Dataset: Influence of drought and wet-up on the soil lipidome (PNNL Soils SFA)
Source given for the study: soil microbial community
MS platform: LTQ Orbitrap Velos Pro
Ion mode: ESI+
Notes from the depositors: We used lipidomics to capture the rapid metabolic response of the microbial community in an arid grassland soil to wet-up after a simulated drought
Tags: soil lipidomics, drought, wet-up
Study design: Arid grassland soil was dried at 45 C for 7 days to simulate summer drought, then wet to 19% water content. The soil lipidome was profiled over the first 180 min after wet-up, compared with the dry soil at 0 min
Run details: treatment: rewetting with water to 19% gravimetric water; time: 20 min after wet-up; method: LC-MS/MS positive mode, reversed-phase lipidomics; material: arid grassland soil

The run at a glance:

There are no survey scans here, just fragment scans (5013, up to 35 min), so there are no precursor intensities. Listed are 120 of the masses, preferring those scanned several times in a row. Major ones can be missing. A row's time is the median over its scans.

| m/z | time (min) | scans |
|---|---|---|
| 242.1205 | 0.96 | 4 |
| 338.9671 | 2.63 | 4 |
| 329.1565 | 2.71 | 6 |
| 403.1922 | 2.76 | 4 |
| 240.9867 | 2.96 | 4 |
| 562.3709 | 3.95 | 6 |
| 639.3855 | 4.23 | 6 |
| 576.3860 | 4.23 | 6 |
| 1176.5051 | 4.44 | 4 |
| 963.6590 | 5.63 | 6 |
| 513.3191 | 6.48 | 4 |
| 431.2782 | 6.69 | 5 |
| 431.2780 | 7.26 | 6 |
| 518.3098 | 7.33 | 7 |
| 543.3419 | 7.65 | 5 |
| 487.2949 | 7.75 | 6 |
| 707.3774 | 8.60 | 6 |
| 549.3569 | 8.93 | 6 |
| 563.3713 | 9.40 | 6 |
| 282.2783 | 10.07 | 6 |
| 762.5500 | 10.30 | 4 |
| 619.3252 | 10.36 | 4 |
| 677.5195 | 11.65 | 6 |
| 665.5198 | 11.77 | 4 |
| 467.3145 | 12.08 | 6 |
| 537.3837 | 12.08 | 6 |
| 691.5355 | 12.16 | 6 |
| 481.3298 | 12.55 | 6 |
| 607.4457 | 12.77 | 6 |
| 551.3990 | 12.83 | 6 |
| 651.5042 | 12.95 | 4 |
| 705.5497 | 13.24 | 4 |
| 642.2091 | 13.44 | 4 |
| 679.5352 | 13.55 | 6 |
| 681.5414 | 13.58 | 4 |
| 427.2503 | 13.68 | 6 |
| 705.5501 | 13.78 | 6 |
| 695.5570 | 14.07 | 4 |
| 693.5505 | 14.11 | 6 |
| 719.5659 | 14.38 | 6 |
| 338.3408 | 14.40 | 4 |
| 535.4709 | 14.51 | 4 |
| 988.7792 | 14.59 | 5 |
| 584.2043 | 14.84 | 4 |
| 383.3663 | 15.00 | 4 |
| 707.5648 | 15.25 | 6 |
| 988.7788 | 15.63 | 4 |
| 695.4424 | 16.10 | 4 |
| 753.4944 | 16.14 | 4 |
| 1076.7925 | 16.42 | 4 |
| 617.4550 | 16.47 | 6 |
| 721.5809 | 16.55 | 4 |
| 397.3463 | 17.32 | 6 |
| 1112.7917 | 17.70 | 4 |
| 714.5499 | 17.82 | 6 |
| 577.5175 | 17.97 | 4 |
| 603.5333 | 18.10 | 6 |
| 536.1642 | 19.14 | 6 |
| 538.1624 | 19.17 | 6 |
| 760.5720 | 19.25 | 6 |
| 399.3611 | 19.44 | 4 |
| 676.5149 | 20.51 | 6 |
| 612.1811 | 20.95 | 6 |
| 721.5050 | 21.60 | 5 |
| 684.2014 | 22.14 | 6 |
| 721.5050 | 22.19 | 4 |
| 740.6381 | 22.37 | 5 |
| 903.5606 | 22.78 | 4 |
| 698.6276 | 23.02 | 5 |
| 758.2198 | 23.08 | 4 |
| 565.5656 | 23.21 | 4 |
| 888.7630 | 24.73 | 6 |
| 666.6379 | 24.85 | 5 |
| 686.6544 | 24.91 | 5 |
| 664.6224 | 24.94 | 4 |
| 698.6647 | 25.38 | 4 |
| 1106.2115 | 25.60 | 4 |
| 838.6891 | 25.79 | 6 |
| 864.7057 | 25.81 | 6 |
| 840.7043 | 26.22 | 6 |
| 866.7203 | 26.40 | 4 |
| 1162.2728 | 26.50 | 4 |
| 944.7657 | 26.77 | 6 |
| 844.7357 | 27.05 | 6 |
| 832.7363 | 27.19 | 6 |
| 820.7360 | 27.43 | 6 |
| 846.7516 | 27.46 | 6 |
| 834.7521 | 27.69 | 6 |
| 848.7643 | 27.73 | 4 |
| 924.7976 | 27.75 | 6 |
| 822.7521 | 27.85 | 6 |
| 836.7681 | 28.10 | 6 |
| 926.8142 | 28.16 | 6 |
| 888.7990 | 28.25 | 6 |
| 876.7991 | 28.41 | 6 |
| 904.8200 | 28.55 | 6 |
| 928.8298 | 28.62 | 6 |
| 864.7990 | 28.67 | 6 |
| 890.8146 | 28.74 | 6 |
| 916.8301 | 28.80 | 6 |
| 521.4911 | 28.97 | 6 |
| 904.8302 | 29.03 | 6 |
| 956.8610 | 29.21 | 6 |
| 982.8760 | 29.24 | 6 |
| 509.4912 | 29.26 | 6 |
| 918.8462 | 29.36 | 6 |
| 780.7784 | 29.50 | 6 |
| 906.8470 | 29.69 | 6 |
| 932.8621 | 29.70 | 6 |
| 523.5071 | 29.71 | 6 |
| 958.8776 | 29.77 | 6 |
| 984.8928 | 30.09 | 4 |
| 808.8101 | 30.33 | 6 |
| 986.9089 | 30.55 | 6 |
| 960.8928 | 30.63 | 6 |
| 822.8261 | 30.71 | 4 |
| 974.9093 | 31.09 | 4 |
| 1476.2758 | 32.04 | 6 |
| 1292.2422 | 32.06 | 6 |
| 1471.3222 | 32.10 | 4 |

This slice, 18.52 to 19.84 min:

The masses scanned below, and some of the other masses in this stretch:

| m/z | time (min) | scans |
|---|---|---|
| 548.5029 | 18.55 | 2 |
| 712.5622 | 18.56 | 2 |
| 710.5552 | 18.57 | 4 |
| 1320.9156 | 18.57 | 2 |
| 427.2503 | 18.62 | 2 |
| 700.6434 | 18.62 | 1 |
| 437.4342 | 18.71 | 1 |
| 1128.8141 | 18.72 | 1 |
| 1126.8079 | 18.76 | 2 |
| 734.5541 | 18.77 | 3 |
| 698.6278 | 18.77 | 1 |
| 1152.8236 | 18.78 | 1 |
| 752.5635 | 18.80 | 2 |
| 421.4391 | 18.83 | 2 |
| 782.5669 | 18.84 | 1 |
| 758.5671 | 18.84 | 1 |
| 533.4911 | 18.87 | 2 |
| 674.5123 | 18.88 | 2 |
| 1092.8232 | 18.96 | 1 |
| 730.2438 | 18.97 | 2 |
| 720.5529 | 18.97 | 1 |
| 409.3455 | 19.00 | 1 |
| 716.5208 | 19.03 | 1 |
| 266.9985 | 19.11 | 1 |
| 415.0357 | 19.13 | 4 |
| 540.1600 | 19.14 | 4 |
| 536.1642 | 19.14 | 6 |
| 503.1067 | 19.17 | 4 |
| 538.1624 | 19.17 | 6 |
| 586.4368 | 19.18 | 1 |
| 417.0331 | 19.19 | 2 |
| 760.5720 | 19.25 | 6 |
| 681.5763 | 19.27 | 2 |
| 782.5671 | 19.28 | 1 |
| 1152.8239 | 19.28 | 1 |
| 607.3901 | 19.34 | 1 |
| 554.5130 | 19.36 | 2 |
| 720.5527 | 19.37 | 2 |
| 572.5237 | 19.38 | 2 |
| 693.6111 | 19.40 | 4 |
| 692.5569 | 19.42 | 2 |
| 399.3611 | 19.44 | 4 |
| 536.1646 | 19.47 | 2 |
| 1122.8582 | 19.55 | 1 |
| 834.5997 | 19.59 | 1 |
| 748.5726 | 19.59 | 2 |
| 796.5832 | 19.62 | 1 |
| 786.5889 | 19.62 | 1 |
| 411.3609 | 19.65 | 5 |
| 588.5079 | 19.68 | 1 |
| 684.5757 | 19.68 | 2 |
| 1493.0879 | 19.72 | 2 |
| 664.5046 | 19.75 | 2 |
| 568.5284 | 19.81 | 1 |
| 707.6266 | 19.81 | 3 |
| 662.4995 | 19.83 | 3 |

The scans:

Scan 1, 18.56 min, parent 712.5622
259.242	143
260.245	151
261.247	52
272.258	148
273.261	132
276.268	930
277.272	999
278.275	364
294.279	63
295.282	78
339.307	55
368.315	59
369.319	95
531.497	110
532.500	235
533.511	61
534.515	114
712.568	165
Ion formula probably C41H76NO8+. What was isolated is the M+2 isotope of that ion.

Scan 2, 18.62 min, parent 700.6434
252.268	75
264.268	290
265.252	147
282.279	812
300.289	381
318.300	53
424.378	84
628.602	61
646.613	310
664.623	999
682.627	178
Ion C42H86NO6+, likely [M+H]+ of C42H85NO6; structure open. Likely class: Sphingolipids.
Assigned peaks:
- 252.268 = C17H34N+
- 264.268 = C18H34N+
- 265.252 = C18H33O+
- 282.279 = C18H36NO+
- 300.289 = C18H38NO2+
- 318.300 = C18H40NO3+
- 628.602 = C42H78NO2+
- 646.613 = C42H80NO3+ (loss of 3 H2O)
- 664.623 = C42H82NO4+ (loss of 2 H2O)

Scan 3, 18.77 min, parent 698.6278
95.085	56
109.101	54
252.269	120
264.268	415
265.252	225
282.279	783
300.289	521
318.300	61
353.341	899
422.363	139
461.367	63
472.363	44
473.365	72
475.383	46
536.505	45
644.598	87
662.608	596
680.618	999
Ion C42H84NO6+, likely [M+H]+ of C42H83NO6; structure open. Likely class: Sphingolipids.
Assigned peaks:
- 95.085 = C7H11+
- 109.101 = C8H13+
- 252.269 = C17H34N+
- 264.268 = C18H34N+
- 265.252 = C18H33O+
- 282.279 = C18H36NO+
- 300.289 = C18H38NO2+
- 318.300 = C18H40NO3+
- 353.341 = C23H45O2+
- 472.363 = C26H50NO6+
- 536.505 = C34H66NO3+
- 644.598 = C42H78NO3+ (loss of 3 H2O)
- 662.608 = C42H80NO4+ (loss of 2 H2O)
- 680.618 = C42H82NO5+ (loss of H2O)

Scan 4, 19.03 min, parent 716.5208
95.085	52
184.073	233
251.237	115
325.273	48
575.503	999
Ion formula C39H75NO8P+; adduct and structure open. Likely class: Glycerophospholipids.
Assigned peaks:
- 95.085 = C7H11+
- 184.073 = C5H15NO4P+
- 251.237 = C17H31O+
- 325.273 = C20H37O3+
- 575.503 = C37H67O4+

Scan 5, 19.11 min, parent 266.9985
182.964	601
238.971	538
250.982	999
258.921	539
Likely inorganic or metal-containing ion.

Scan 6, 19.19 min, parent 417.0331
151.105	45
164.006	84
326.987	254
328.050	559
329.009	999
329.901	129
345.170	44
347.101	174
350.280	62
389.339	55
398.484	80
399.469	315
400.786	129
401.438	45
Likely inorganic or metal-containing ion. This scan alone may not settle the call.

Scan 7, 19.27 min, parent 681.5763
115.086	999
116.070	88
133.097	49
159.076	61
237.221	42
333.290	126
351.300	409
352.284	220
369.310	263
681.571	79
[M+H]+ of C40H76N2O6; a weak lead is CCCCCCCCCCCCCC(CC(=O)NC(CCCN)C(=O)O)OC(=O)CC(O)CCCCCCCC1CC1CCCCCC or something close to it.
Assigned peaks:
- 115.086 = C5H11N2O+
- 116.070 = C5H10NO2+
- 133.097 = C5H13N2O2+
- 159.076 = C6H11N2O3+
- 237.221 = C16H29O+
- 333.290 = C21H37N2O+
- 351.300 = C21H39N2O2+
- 352.284 = C21H38NO3+
- 369.310 = C21H41N2O3+
- 681.571 = C40H77N2O6+ precursor
Candidates for C40H76N2O6 [M+H]+, with the chance of each:
- CCCCCCCCCCCCCC(CC(=O)NC(CCCN)C(=O)O)OC(=O)CC(O)CCCCCCCC1CC1CCCCCC 34%
- CCCCCCCCCCCCCC(CC(=O)NC(CCCN)C(=O)O)OC(=O)C(O)CCCCCCCCC1CC1CCCCCC 23%
- none of these 43%

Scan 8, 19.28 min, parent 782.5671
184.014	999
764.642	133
Ion formula probably C44H81NO8P+. This scan alone may not settle the call.

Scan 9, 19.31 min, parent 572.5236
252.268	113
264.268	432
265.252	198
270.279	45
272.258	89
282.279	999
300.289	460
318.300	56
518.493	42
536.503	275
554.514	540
A weak lead: Cer 34:0;O4, C34H69NO5, [M+H]+.
Assigned peaks:
- 252.268 = C17H34N+
- 264.268 = C18H34N+
- 265.252 = C18H33O+
- 270.279 = C17H36NO+
- 272.258 = C16H34NO2+
- 282.279 = C18H36NO+
- 300.289 = C18H38NO2+
- 318.300 = C18H40NO3+
- 518.493 = C34H64NO2+ (loss of 3 H2O)
- 536.503 = C34H66NO3+ (loss of 2 H2O)
- 554.514 = C34H68NO4+ (loss of H2O)

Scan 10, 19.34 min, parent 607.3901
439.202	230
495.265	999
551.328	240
Ion C38H56O4P+, likely [M+H]+ of C38H55O4P; structure open.
Assigned peaks:
- 439.202 = C26H32O4P+
- 495.265 = C30H40O4P+
- 551.328 = C34H48O4P+ (loss of C4H8)
Candidates for C38H55O4P [M+H]+, with the chance of each:
- CC(C)(C)c1ccc(OP(=O)(Oc2ccc(C(C)(C)C)cc2C(C)(C)C)Oc2ccc(C(C)(C)C)cc2C(C)(C)C)cc1 (in silico) 16%
- (2-tert-butylphenyl) bis(2,4-ditert-butylphenyl) phosphate, CC(C)(C)c1ccc(OP(=O)(Oc2ccccc2C(C)(C)C)Oc2ccc(C(C)(C)C)cc2C(C)(C)C)c(C(C)(C)C)c1 4%
- none of these 80%

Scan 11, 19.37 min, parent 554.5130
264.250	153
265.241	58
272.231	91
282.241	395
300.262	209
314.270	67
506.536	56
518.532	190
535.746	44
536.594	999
Appears at about the same time as scan 9, and together they fit one molecule, C34H69NO5, as [M+H]+ there and [M+H-H2O]+ here. So this ion is probably C34H68NO4+.

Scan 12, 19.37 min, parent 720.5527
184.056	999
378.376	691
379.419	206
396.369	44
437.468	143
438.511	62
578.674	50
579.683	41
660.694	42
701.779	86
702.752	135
Ion formula C39H79NO8P+; adduct and structure open. This scan alone may not settle the call.

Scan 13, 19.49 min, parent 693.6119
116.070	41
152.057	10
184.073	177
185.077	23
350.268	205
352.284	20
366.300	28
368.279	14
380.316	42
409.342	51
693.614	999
Formula candidates: C42H81N2O5+ 0.77. If C42H81N2O5+: assigned product ions: 409.342 C24H45N2O3+, 380.316 C23H42NO3+, 368.279 C21H38NO4+, 366.300 C22H40NO3+, 352.284 C21H38NO3+, 350.268 C21H36NO3+, 116.070 C5H10NO2+.

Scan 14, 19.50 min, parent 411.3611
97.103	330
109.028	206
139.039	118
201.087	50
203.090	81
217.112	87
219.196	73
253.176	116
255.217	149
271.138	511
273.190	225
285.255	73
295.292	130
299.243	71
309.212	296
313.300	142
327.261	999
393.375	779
Ion formula C29H47O+; adduct and structure open. This scan alone may not settle the call. Much of the strong signal is not assigned to this ion.

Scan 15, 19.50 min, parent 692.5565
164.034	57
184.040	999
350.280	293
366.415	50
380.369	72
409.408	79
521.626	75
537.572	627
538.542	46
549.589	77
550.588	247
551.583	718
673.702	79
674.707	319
Ion formula probably C38H79NO7P+. This scan alone may not settle the call.

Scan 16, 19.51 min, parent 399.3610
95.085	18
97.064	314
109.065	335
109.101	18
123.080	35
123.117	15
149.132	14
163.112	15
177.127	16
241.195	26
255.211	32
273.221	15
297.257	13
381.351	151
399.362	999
[M+H]+ of C28H46O; best candidate, uncertain: campest-4-en-3-one, CC(C)C(C)CCC(C)C1CCC2C3CCC4=CC(=O)CCC4(C)C3CCC12C.
Assigned peaks:
- 95.085 = C7H11+
- 97.064 = C6H9O+
- 109.065 = C7H9O+
- 109.101 = C8H13+
- 123.080 = C8H11O+
- 123.117 = C9H15+
- 149.132 = C11H17+
- 163.112 = C11H15O+
- 177.127 = C12H17O+
- 241.195 = C18H25+
- 255.211 = C19H27+
- 273.221 = C19H29O+
- 297.257 = C22H33+
- 381.351 = C28H45+ (loss of H2O)
- 399.362 = C28H47O+ precursor
Candidates for C28H46O [M+H]+, with the chance of each:
- campest-4-en-3-one, CC(C)C(C)CCC(C)C1CCC2C3CCC4=CC(=O)CCC4(C)C3CCC12C 68%
- CCC(C)CCCC(C)C1CCC2C3CCC4=CC(=O)CCC4(C)C3CCC12C 3%
- none of these 29%

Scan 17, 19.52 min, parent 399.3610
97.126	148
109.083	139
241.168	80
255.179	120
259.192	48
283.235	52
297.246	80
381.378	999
Ion formula C28H47O+; adduct and structure open. This scan alone may not settle the call. Much of the strong signal is not assigned to this ion.

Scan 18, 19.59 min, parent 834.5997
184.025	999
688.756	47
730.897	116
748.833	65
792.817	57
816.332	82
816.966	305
Ion formula probably C48H85NO8P+. This scan alone may not settle the call.

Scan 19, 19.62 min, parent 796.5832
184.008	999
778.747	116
Ion formula probably C45H83NO8P+.

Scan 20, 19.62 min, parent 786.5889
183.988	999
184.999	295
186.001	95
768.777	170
Ion formula probably C44H83NO8P+. What was isolated is the M+2 isotope of that ion.

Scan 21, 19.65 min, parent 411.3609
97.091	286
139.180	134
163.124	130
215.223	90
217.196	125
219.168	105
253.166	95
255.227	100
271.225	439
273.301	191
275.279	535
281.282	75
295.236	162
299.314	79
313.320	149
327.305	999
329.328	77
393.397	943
Ion formula probably C29H47O+. Much of the strong signal is not assigned to this ion.

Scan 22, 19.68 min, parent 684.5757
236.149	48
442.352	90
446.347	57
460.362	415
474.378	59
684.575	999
DGTS or DGTA betaine lipid; DGTS 30:0; C40H77NO7; [M+H]+.
Assigned peaks:
- 236.149 = C10H22NO5+
- 442.352 = C25H48NO5+
- 446.347 = C24H48NO6+
- 460.362 = C25H50NO6+
- 474.378 = C26H52NO6+
- 684.575 = C40H78NO7+ precursor

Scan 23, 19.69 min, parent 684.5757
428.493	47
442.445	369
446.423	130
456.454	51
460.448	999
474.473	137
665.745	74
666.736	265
Ion C40H78NO7+, likely [M+H]+ of C40H77NO7; structure open. Likely class: Glycerolipids. This scan alone may not settle the call.
Assigned peaks:
- 460.448 = C31H58NO+

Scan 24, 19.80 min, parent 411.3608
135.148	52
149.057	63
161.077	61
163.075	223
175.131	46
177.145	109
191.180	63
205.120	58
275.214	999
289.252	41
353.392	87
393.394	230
Ion formula C29H47O+; adduct and structure open. This scan alone may not settle the call. Much of the strong signal is not assigned to this ion.

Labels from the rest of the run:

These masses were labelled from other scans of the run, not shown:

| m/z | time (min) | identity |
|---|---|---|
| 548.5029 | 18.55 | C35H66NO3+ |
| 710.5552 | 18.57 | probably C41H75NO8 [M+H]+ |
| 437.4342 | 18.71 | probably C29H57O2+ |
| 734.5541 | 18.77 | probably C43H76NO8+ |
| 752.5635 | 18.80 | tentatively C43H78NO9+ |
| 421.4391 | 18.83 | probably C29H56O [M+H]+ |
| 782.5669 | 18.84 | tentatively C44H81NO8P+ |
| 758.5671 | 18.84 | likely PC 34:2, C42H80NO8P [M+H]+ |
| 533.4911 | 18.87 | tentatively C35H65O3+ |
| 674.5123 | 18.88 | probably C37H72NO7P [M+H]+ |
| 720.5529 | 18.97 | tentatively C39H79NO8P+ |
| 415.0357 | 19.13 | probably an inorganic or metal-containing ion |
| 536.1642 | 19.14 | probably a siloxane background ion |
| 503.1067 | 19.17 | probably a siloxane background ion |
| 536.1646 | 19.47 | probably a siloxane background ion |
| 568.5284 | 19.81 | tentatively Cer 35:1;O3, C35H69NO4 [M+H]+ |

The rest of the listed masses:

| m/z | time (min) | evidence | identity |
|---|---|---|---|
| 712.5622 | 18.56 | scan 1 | perhaps an isotope peak of C41H76NO8+ |
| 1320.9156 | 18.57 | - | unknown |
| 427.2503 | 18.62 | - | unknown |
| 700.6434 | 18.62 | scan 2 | probably C42H85NO6 [M+H]+ |
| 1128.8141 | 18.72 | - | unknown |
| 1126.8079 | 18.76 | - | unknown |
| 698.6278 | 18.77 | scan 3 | probably C42H83NO6 [M+H]+ |
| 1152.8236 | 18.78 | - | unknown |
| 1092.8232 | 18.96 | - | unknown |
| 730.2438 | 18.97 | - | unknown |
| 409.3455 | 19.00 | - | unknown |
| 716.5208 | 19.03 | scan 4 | C39H75NO8P+ |
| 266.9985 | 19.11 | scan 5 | probably an inorganic or metal-containing ion |
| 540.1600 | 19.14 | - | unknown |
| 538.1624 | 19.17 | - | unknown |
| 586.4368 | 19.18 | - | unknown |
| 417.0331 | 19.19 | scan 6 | probably an inorganic or metal-containing ion |
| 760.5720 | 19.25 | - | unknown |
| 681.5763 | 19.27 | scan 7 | tentatively CCCCCCCCCCCCCC(CC(=O)NC(CCCN)C(=O)O)OC(=O)CC(O)CCCCCCCC1CC1CCCCCC or an isomer, C40H76N2O6 [M+H]+ |
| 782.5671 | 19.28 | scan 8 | tentatively C44H81NO8P+ |
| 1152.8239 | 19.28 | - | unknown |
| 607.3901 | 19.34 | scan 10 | probably C38H55O4P [M+H]+ |
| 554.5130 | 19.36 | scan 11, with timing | probably [M+H-H2O]+ of the molecule that gives 572.5237 (tentatively Cer 34:0;O4) |
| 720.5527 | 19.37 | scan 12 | probably C39H79NO8P+ |
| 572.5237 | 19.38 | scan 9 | tentatively Cer 34:0;O4, C34H69NO5 [M+H]+ |
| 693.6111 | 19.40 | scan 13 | unknown |
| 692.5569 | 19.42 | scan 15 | tentatively C38H79NO7P+ |
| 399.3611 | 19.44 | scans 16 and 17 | tentatively campest-4-en-3-one, C28H46O [M+H]+ |
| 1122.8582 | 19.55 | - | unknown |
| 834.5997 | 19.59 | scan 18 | tentatively C48H85NO8P+ |
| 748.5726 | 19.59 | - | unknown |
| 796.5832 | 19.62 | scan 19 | tentatively C45H83NO8P+ |
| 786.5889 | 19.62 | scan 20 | perhaps an isotope peak of C44H83NO8P+ |
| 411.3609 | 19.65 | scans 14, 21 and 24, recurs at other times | probably C29H47O+ (the spectrum may be mixed) (perhaps background, or a peak's tail) |
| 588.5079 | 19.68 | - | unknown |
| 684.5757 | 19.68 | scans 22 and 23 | DGTS 30:0, C40H77NO7 [M+H]+ |
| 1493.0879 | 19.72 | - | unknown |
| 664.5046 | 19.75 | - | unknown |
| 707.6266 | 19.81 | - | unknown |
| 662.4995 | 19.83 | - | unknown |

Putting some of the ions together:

- At 19.38 min, 2 masses probably come from one molecule, tentatively Cer 34:0;O4 (C34H69NO5): 572.5237 [M+H]+ and 554.5130 [M+H-H2O]+.